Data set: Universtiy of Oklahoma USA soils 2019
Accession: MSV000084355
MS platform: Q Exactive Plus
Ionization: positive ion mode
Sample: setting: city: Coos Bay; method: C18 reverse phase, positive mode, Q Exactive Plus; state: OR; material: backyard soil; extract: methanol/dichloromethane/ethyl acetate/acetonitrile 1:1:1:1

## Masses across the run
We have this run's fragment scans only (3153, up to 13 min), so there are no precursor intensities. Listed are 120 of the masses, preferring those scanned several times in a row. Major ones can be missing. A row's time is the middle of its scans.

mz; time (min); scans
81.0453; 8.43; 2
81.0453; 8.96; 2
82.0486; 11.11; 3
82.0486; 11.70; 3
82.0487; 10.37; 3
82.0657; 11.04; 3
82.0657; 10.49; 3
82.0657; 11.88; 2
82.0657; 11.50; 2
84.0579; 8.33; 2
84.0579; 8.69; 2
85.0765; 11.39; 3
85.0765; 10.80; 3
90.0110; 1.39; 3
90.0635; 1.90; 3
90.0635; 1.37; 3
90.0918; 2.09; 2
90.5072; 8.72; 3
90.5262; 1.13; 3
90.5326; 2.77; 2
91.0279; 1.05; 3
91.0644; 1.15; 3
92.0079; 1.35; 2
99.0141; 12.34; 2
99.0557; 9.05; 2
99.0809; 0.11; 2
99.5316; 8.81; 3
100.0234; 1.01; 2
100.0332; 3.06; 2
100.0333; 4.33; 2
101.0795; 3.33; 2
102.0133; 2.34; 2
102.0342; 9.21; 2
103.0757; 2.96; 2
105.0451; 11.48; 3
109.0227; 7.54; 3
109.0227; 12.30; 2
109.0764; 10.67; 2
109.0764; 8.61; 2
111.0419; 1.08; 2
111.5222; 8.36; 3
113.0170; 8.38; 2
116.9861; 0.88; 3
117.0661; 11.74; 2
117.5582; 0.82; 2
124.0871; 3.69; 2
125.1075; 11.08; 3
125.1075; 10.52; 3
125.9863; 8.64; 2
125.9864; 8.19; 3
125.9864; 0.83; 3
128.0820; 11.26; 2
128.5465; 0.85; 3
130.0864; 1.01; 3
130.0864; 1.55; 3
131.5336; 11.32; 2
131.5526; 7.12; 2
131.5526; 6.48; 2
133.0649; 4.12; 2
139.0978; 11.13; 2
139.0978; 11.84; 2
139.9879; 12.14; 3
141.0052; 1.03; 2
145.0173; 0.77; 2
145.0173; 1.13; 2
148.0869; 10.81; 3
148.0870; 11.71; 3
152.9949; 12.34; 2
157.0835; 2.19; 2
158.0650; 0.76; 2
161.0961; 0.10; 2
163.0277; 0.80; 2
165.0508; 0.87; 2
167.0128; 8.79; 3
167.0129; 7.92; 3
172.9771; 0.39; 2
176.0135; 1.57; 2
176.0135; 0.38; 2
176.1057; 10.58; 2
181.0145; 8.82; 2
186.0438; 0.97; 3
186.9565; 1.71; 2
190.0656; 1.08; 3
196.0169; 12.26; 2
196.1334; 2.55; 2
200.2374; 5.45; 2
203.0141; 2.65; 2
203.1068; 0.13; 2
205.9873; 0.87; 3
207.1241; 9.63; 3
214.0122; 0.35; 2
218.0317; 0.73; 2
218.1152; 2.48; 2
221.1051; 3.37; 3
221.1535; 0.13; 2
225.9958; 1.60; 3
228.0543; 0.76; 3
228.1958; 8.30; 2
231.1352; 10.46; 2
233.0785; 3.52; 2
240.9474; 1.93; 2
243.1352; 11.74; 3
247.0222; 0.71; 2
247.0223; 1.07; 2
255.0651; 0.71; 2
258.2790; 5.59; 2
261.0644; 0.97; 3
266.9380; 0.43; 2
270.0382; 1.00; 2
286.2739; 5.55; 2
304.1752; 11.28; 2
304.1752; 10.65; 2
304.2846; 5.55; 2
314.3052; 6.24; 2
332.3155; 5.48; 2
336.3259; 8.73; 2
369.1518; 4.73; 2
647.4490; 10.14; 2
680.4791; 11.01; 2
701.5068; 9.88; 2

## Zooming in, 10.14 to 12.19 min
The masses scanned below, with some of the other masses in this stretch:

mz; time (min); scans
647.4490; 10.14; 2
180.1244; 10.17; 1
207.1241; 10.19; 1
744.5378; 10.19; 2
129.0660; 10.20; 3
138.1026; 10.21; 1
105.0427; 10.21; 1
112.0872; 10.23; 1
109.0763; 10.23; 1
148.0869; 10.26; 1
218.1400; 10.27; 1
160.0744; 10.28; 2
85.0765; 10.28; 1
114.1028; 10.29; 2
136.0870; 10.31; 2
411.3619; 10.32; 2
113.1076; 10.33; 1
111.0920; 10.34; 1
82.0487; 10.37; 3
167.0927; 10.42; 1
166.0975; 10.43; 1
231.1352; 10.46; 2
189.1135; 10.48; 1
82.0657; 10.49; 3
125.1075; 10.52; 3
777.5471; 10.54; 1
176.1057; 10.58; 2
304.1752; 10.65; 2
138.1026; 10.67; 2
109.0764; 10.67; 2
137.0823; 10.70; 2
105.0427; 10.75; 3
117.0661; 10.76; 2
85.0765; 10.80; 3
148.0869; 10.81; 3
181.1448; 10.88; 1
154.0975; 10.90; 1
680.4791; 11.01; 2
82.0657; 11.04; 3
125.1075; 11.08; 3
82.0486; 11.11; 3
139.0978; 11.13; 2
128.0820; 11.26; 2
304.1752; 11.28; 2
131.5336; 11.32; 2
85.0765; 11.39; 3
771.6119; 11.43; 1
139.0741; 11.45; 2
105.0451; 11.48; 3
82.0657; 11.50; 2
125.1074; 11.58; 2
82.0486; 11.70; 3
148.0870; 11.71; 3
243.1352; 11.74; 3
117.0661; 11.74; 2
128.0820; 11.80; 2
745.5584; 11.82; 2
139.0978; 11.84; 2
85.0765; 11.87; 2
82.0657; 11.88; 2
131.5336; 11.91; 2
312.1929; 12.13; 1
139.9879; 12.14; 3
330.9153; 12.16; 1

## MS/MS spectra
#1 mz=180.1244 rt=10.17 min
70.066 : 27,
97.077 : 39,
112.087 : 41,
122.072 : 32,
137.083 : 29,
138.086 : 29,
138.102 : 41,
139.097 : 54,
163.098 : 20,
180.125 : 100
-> Ion formula C8H14N5+; adduct and structure open. Estimated probability 0.99.
Peak assignments:
- 70.066 C4H8N+
- 97.077 C5H9N2+ loss of C3H5N3
- 112.087 C5H10N3+ loss of C3H4N2
- 122.072 C6H8N3+ loss of C2H6N2
- 137.083 C6H9N4+ loss of C2H5N
- 138.102 C7H12N3+ loss of CH2N2
- 139.097 C6H11N4+ loss of C2H3N
- 163.098 C8H11N4+ loss of NH3
- 180.125 C8H14N5+ (precursor)

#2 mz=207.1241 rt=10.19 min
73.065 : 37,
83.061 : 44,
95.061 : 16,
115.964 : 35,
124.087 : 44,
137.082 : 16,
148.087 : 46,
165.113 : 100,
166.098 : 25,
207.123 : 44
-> Ion formula C10H15N4O+; adduct and structure open. Estimated probability 0.95.
Peak assignments:
- 73.065 C4H9O+
- 83.061 C4H7N2+
- 95.061 C5H7N2+
- 124.087 C6H10N3+ loss of C4H5NO
- 137.082 C6H9N4+ loss of C4H6O
- 148.087 C8H10N3+ loss of C2H5NO
- 165.113 C8H13N4+ loss of C2H2O
- 166.098 C8H12N3O+ loss of C2H3N
- 207.123 C10H15N4O+ (precursor)

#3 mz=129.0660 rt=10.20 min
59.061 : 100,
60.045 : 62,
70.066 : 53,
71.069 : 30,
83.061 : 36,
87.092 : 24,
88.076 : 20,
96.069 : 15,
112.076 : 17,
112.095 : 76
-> Ion formula C5H9N2O2+; adduct and structure open. Estimated probability 0.99.
Peak assignments:
- 59.061 C2H7N2+ loss of C3H2O2
- 60.045 C2H6NO+ loss of C3H3NO
- 70.066 C4H8N+ loss of CHNO2
- 83.061 C4H7N2+ loss of CH2O2

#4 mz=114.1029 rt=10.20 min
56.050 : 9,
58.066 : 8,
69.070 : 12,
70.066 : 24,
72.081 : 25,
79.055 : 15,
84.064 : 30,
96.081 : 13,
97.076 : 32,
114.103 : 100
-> Ion formula C5H12N3+; adduct and structure open. Estimated probability 0.99.
Peak assignments:
- 56.050 C3H6N+ loss of C2H6N2
- 58.066 C3H8N+ loss of C2H4N2
- 70.066 C4H8N+ loss of CH4N2
- 72.081 C4H10N+ loss of CH2N2
- 97.076 C5H9N2+ loss of NH3
- 114.103 C5H12N3+ (precursor)

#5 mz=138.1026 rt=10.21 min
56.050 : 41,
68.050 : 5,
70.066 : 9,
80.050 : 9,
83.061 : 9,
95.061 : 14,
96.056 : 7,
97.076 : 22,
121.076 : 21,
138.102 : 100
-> Ion formula C7H12N3+; adduct and structure open. Estimated probability 1.00.
Peak assignments:
- 56.050 C3H6N+ loss of C4H6N2
- 68.050 C4H6N+ loss of C3H6N2
- 70.066 C4H8N+ loss of C3H4N2
- 80.050 C5H6N+ loss of C2H6N2
- 83.061 C4H7N2+ loss of C3H5N
- 95.061 C5H7N2+ loss of C2H5N
- 96.056 C4H6N3+ loss of C3H6
- 97.076 C5H9N2+ loss of C2H3N
- 121.076 C7H9N2+ loss of NH3
- 138.102 C7H12N3+ (precursor)

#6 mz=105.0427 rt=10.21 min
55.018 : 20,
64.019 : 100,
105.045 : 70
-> Ion formula C6H5N2+; adduct and structure open. Estimated probability 0.91.
Peak assignments:
- 64.019 C4H2N+ loss of C2H3N
- 105.045 C6H5N2+ (precursor)

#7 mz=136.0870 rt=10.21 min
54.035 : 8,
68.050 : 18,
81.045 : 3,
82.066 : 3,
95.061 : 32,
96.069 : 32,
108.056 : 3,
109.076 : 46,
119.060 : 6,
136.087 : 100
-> Ion formula C7H10N3+; adduct and structure open. Estimated probability 1.00.
Peak assignments:
- 54.035 C3H4N+ loss of C4H6N2
- 68.050 C4H6N+ loss of C3H4N2
- 81.045 C4H5N2+ loss of C3H5N
- 82.066 C5H8N+ loss of C2H2N2
- 95.061 C5H7N2+ loss of C2H3N
- 108.056 C5H6N3+ loss of C2H4
- 109.076 C6H9N2+ loss of HCN
- 119.060 C7H7N2+ loss of NH3
- 136.087 C7H10N3+ (precursor)

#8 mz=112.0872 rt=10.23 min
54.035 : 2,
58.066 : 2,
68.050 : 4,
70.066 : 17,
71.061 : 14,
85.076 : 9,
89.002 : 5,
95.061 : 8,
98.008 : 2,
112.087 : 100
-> Ion formula C5H10N3+; adduct and structure open. Estimated probability 1.00.
Peak assignments:
- 54.035 C3H4N+ loss of C2H6N2
- 58.066 C3H8N+ loss of C2H2N2
- 68.050 C4H6N+ loss of CH4N2
- 70.066 C4H8N+ loss of CH2N2
- 71.061 C3H7N2+ loss of C2H3N
- 85.076 C4H9N2+ loss of HCN
- 95.061 C5H7N2+ loss of NH3
- 112.087 C5H10N3+ (precursor)

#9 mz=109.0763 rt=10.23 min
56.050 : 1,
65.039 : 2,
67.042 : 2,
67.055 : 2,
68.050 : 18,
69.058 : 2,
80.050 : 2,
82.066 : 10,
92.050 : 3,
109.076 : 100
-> Ion formula C6H9N2+; adduct and structure open. Estimated probability 1.00.
Peak assignments:
- 56.050 C3H6N+ loss of C3H3N
- 65.039 C5H5+ loss of CH4N2
- 67.055 C5H7+ loss of CH2N2
- 68.050 C4H6N+ loss of C2H3N
- 80.050 C5H6N+ loss of CH3N
- 82.066 C5H8N+ loss of HCN
- 92.050 C6H6N+ loss of NH3
- 109.076 C6H9N2+ (precursor)

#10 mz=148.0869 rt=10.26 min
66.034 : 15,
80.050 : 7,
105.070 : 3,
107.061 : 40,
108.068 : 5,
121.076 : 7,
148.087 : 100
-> Ion formula C8H10N3+; adduct and structure open. Estimated probability 1.00.
Peak assignments:
- 66.034 C4H4N+ loss of C4H6N2
- 80.050 C5H6N+ loss of C3H4N2
- 107.061 C6H7N2+ loss of C2H3N
- 108.068 C6H8N2+•
- 121.076 C7H9N2+ loss of HCN
- 148.087 C8H10N3+ (precursor)

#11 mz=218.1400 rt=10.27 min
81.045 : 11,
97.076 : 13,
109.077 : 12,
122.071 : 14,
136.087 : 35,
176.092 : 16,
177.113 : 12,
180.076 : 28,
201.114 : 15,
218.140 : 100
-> Ion formula C11H16N5+; adduct and structure open. Estimated probability 0.94.
Peak assignments:
- 81.045 C4H5N2+
- 97.076 C5H9N2+
- 109.077 C6H9N2+
- 122.071 C6H8N3+ loss of C5H8N2
- 136.087 C7H10N3+ loss of C4H6N2
- 176.092 C8H10N5+ loss of C3H6
- 201.114 C11H13N4+ loss of NH3
- 218.140 C11H16N5+ (precursor)

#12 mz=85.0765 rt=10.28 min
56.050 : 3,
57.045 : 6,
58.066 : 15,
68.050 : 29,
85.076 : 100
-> Ion formula C4H9N2+; adduct and structure open. Estimated probability 1.00.
Peak assignments:
- 56.050 C3H6N+ loss of CH3N
- 57.045 C2H5N2+ loss of C2H4
- 58.066 C3H8N+ loss of HCN
- 68.050 C4H6N+ loss of NH3
- 85.076 C4H9N2+ (precursor)
Candidates for C4H8N2 [M+H]+, with the chance of each:
- 4-aminobutanenitrile, N#CCCCN: 11%
- 3,4-dihydro-2H-pyrrol-5-amine, NC1=NCCC1: 4%
- other: 85%

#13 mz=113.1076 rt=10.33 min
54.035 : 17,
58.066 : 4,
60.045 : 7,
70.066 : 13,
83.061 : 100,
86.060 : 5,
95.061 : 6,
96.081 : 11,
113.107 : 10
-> Ion C6H13N2+, likely [M+H]+ of C6H12N2; structure open. Estimated probability 0.96.
Peak assignments:
- 54.035 C3H4N+ loss of C3H9N
- 58.066 C3H8N+ loss of C3H5N
- 70.066 C4H8N+ loss of C2H5N
- 83.061 C4H7N2+ loss of C2H6
- 96.081 C6H10N+ loss of NH3
- 113.107 C6H13N2+ (precursor)

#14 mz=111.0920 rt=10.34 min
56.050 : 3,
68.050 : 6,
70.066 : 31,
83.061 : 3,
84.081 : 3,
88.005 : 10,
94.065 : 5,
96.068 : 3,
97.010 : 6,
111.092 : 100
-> Ion formula C6H11N2+; adduct and structure open. Estimated probability 1.00.
Peak assignments:
- 56.050 C3H6N+ loss of C3H5N
- 68.050 C4H6N+ loss of C2H5N
- 70.066 C4H8N+ loss of C2H3N
- 83.061 C4H7N2+ loss of C2H4
- 84.081 C5H10N+ loss of HCN
- 94.065 C6H8N+ loss of NH3
- 111.092 C6H11N2+ (precursor)

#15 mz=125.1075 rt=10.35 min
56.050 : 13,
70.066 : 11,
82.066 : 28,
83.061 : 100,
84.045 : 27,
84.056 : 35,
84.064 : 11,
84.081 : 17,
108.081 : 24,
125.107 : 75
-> Ion formula C7H13N2+; adduct and structure open. Estimated probability 0.98.
Peak assignments:
- 56.050 C3H6N+ loss of C4H7N
- 70.066 C4H8N+ loss of C3H5N
- 82.066 C5H8N+ loss of C2H5N
- 83.061 C4H7N2+ loss of C3H6
- 84.081 C5H10N+ loss of C2H3N
- 108.081 C7H10N+ loss of NH3
- 125.107 C7H13N2+ (precursor)

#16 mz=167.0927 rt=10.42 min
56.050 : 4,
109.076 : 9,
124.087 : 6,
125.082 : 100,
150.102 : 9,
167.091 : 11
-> Ion C7H11N4O+, likely [M+H]+ of C7H10N4O; structure open. Estimated probability 0.91. Likely class: Organonitrogen compounds.
Peak assignments:
- 56.050 C3H6N+
- 109.076 C6H9N2+ loss of CH2N2O
- 124.087 C6H10N3+ loss of HNCO
- 125.082 C5H9N4+ loss of C2H2O
- 167.091 C7H11N4O+ (precursor)
Candidates for C7H10N4O [M+H]+, with the chance of each:
- CC(=O)Nc1nc(C)nc(C)n1 (in silico): 9%
- CC(=O)Nc1nnc(C)c(C)n1 (in silico): 5%
- N-(4-amino-2-methylpyrimidin-5-yl)acetamide, CC(=O)Nc1cnc(C)nc1N: 4%
- other: 82%

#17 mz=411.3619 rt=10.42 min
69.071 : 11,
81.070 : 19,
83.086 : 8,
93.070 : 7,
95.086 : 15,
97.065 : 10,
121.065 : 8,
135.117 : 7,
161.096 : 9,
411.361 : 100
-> Ion C29H47O+, likely [M+H]+ of C29H46O; structure open. Estimated probability 0.77. Likely class: Steroids and steroid derivatives.
Peak assignments:
- 69.071 C5H9+
- 81.070 C6H9+
- 83.086 C6H11+
- 93.070 C7H9+
- 95.086 C7H11+
- 97.065 C6H9O+
- 121.065 C8H9O+
- 135.117 C10H15+
- 161.096 C11H13O+
- 411.361 C29H47O+ (precursor)
Candidates, with the chance of each:
- Stigmasta-3,5-dien-7-one, CCC(CCC(C)C1CCC2C3C(=O)C=C4C=CCCC4(C)C3CCC12C)C(C)C as [M+H]+: 27%
- CCC(CCC(C)C1CCC2C3C(=O)C=C4CC(O)CCC4(C)C3CCC12C)C(C)C as [M+H-H2O]+: 6%
- Stigmasta-4,6-dien-3-one, CCC(CCC(C)C1CCC2C3C=CC4=CC(=O)CCC4(C)C3CCC12C)C(C)C as [M+H]+: 4%
- other: 63%

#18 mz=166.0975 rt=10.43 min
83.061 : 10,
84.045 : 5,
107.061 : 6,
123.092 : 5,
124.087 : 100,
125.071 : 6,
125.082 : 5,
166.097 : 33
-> Ion formula C8H12N3O+; adduct and structure open. Estimated probability 0.99.
Peak assignments:
- 83.061 C4H7N2+ loss of C4H5NO
- 84.045 C4H6NO+ loss of C4H6N2
- 107.061 C6H7N2+ loss of C2H5NO
- 123.092 C7H11N2+ loss of HNCO
- 124.087 C6H10N3+ loss of C2H2O
- 125.071 C6H9N2O+ loss of C2H3N
- 166.097 C8H12N3O+ (precursor)

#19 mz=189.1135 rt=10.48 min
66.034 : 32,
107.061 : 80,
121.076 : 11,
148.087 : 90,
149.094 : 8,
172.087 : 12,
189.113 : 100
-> Ion formula C10H13N4+; adduct and structure open. Estimated probability 0.99.
Peak assignments:
- 66.034 C4H4N+
- 107.061 C6H7N2+ loss of C4H6N2
- 121.076 C7H9N2+ loss of C3H4N2
- 148.087 C8H10N3+ loss of C2H3N
- 172.087 C10H10N3+ loss of NH3
- 189.113 C10H13N4+ (precursor)

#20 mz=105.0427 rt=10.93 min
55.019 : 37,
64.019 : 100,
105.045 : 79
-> Best ion formula, uncertain: C6H5N2+. Estimated probability 0.85.
Peak assignments:
- 64.019 C4H2N+ loss of C2H3N
- 105.045 C6H5N2+ (precursor)

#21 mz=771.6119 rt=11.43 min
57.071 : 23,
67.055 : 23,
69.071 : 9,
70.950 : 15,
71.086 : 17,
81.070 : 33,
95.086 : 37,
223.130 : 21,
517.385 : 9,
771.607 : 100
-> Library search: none. No confident formula. Low-mass fragments fit 95.086 C7H11+, 81.070 C6H9+, 71.086 C5H11+, 69.071 C5H9+, 67.055 C5H7+, 57.071 C4H9+.

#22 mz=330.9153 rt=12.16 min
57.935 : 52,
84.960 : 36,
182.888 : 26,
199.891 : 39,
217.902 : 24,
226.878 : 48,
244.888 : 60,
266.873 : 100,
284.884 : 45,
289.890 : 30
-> Likely inorganic or metal-containing ion. Estimated probability 0.80.

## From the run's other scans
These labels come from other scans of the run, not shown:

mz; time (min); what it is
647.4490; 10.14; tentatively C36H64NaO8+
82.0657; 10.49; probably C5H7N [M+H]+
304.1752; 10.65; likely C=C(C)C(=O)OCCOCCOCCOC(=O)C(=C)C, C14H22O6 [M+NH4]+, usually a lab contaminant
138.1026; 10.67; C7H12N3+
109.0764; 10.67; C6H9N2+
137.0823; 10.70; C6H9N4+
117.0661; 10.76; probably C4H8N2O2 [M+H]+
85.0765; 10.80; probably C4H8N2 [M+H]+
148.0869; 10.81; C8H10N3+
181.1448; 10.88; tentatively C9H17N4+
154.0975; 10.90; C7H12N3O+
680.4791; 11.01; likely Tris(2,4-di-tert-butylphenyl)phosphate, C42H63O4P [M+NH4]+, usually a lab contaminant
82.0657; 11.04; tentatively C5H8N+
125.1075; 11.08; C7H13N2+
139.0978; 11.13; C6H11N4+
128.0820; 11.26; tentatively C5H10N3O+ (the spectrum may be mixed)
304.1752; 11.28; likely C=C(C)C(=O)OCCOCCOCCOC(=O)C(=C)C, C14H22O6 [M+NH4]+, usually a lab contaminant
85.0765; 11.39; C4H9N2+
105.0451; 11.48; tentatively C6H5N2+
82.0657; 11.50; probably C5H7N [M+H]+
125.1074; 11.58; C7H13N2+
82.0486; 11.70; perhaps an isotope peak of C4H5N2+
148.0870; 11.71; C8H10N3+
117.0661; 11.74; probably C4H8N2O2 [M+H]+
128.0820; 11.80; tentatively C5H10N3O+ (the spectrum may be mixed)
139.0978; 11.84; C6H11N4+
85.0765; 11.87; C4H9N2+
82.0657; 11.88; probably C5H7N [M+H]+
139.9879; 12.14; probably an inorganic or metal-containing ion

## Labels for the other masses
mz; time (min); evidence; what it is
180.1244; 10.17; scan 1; C8H14N5+
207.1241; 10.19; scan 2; C10H15N4O+
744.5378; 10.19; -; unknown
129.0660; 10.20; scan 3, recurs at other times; C5H9N2O2+ (perhaps background, or a peak's tail)
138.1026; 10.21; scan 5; C7H12N3+
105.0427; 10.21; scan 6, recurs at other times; C6H5N2+ (perhaps background, or a peak's tail)
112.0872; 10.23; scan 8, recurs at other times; C5H10N3+ (perhaps background, or a peak's tail)
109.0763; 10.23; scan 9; C6H9N2+
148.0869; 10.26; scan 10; C8H10N3+
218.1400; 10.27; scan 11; C11H16N5+
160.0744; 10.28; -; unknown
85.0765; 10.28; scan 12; C4H9N2+
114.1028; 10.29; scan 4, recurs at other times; C5H12N3+ (perhaps background, or a peak's tail)
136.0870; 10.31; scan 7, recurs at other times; C7H10N3+ (perhaps background, or a peak's tail)
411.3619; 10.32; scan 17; probably C29H46O [M+H]+
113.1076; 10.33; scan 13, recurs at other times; probably C6H12N2 [M+H]+ (perhaps background, or a peak's tail)
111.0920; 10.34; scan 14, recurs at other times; C6H11N2+ (perhaps background, or a peak's tail)
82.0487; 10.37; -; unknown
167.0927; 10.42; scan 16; probably C7H10N4O [M+H]+
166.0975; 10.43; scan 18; C8H12N3O+
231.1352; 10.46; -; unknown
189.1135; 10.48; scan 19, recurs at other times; C10H13N4+ (perhaps background, or a peak's tail)
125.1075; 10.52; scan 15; C7H13N2+
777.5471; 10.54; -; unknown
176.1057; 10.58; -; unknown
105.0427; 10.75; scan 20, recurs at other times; tentatively C6H5N2+ (perhaps background, or a peak's tail)
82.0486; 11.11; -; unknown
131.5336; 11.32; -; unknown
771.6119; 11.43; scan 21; unknown
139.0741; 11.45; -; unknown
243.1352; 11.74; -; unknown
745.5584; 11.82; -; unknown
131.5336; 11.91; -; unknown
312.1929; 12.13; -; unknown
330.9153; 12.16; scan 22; probably an inorganic or metal-containing ion